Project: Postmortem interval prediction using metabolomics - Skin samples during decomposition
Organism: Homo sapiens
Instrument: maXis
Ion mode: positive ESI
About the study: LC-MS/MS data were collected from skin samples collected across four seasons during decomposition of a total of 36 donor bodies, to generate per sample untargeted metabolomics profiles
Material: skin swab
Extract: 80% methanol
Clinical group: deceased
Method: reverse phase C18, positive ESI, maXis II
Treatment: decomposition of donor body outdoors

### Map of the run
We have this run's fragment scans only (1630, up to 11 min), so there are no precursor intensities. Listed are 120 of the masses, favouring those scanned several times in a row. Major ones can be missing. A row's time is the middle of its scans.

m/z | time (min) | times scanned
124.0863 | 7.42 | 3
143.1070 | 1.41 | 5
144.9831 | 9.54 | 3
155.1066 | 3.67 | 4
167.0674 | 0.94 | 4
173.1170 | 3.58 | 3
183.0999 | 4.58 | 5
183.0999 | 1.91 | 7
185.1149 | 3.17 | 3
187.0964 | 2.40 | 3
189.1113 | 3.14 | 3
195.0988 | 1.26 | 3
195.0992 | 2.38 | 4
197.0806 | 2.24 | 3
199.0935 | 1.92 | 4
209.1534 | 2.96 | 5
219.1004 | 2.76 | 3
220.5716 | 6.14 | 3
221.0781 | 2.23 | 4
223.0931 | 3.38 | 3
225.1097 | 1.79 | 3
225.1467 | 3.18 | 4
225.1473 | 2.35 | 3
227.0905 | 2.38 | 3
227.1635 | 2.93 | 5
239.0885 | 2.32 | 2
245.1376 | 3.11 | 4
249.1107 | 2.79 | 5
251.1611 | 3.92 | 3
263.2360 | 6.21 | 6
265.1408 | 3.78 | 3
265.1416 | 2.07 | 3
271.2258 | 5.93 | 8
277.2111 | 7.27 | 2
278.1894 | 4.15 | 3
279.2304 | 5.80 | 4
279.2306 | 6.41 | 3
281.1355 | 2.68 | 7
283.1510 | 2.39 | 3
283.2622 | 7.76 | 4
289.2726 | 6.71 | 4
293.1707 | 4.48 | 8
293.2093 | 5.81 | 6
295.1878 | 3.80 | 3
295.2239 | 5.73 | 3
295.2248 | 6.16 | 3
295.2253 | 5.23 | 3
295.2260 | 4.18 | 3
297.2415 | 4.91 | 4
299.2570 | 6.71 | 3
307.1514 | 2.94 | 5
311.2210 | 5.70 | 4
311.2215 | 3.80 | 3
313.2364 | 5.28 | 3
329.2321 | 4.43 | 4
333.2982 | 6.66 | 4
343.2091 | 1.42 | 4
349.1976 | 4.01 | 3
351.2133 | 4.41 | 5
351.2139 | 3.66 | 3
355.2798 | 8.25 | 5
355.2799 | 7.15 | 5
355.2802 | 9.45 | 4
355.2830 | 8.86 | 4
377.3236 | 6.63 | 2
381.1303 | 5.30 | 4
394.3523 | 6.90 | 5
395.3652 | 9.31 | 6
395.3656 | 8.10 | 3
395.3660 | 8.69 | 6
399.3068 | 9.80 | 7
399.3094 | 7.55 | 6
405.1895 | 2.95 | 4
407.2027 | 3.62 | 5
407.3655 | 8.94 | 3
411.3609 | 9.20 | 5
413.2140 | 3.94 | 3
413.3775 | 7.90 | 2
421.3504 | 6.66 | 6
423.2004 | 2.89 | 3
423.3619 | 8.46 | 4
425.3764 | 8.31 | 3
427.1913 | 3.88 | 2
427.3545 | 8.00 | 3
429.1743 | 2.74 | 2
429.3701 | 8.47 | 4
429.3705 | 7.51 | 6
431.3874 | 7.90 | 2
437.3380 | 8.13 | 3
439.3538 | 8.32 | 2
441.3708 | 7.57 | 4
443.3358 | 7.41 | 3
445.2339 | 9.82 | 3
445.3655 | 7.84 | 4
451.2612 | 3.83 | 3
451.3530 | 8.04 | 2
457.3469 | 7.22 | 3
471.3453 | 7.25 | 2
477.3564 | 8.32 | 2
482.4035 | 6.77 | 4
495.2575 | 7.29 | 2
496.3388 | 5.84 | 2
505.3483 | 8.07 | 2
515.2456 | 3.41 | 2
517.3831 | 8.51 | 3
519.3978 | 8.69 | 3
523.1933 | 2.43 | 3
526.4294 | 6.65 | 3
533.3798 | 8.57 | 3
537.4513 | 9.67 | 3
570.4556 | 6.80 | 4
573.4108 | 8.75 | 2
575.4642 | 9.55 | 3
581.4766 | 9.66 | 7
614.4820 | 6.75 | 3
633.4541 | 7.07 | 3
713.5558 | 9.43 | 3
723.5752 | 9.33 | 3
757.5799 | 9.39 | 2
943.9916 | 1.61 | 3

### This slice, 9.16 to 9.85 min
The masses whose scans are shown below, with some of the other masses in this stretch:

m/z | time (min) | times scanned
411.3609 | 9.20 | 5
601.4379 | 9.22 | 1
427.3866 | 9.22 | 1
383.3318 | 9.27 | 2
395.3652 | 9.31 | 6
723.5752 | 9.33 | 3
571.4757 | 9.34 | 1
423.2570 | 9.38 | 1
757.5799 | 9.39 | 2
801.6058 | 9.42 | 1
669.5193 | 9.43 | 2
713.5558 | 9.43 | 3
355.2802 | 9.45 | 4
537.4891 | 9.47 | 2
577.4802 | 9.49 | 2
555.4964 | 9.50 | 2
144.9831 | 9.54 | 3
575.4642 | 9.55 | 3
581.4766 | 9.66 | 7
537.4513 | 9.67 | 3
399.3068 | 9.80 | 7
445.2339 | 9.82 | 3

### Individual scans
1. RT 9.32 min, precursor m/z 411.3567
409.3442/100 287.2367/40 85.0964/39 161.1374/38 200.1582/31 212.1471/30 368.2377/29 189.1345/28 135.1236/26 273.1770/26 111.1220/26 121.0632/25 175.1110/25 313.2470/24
Best ion formula, uncertain: C29H47O+. A better scan would help confirm this.

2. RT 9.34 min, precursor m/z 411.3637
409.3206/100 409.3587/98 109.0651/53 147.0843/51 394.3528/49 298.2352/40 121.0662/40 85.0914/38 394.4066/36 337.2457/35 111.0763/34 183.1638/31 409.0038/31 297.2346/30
Best ion formula, uncertain: C29H47O+. A better scan would help confirm this.

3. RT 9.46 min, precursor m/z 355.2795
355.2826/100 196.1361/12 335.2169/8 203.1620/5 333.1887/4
Best ion formula, uncertain: C21H39O4+. A better scan would help confirm this.

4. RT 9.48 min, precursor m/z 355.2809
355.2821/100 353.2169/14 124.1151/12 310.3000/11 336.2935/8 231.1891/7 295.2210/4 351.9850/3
Best ion formula, uncertain: C21H39O4+. A better scan would help confirm this.

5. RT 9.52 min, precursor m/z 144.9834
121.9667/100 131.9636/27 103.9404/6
Best ion formula, uncertain: C5H2N2NaS+. A better scan would help confirm this. Much of the strong signal is not assigned to this ion.

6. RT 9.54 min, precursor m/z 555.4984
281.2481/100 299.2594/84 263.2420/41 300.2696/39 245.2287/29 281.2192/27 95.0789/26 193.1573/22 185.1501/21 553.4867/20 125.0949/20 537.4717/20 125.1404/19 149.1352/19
Best ion formula, uncertain: C34H67O5+. Much of the strong signal is not assigned to this ion.

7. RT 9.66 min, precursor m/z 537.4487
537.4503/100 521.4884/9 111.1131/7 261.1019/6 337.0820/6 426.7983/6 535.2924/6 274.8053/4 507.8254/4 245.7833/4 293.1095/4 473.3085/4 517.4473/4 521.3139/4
Best ion formula, uncertain: C33H61O5+. This ion alone may not settle the call.

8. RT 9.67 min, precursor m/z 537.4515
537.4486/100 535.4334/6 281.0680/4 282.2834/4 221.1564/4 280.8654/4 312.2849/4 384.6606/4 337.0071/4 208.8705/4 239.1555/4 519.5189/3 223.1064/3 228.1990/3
Best ion formula, uncertain: C33H61O5+. This ion alone may not settle the call.

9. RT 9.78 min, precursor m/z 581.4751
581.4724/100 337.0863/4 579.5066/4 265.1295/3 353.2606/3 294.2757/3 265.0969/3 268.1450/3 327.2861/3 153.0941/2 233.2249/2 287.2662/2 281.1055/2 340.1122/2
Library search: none. Formula: undetermined.

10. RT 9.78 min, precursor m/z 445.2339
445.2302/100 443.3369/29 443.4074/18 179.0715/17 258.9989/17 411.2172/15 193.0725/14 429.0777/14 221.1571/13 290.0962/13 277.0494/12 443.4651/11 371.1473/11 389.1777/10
Best ion formula, uncertain: C20H39NaO7P+. A better scan would help confirm this. Much of the strong signal is not assigned to this ion.

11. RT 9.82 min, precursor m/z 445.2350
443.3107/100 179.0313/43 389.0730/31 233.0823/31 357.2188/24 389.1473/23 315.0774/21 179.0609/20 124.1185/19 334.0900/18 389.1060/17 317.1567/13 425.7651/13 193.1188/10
Best ion formula, uncertain: C20H39NaO7P+. A better scan would help confirm this.

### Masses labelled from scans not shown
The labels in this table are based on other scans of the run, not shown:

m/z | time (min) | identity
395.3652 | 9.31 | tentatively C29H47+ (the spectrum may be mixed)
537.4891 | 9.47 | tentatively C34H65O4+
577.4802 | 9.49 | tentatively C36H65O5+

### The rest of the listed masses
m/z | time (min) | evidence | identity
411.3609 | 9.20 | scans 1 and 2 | tentatively C29H47O+
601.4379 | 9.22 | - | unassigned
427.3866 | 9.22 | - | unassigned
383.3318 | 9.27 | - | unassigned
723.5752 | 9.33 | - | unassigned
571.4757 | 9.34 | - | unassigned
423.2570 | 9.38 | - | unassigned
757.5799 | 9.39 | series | probably an ethoxylated polymer, one of a series with steps of C2H4O
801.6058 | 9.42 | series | probably an ethoxylated polymer, one of a series with steps of C2H4O
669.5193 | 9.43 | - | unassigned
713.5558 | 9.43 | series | probably an ethoxylated polymer, one of a series with steps of C2H4O
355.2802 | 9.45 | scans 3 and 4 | tentatively C21H39O4+
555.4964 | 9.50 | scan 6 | tentatively C34H67O5+ (the spectrum may be mixed)
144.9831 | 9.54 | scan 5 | tentatively C5H2N2NaS+ (the spectrum may be mixed)
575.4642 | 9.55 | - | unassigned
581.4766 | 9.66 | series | probably an ethoxylated polymer, one of a series with steps of C2H4O
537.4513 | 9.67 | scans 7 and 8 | tentatively C33H61O5+, in a PEG-type series, so probably a contaminant
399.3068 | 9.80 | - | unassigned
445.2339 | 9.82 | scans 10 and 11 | tentatively C20H39NaO7P+ (the spectrum may be mixed)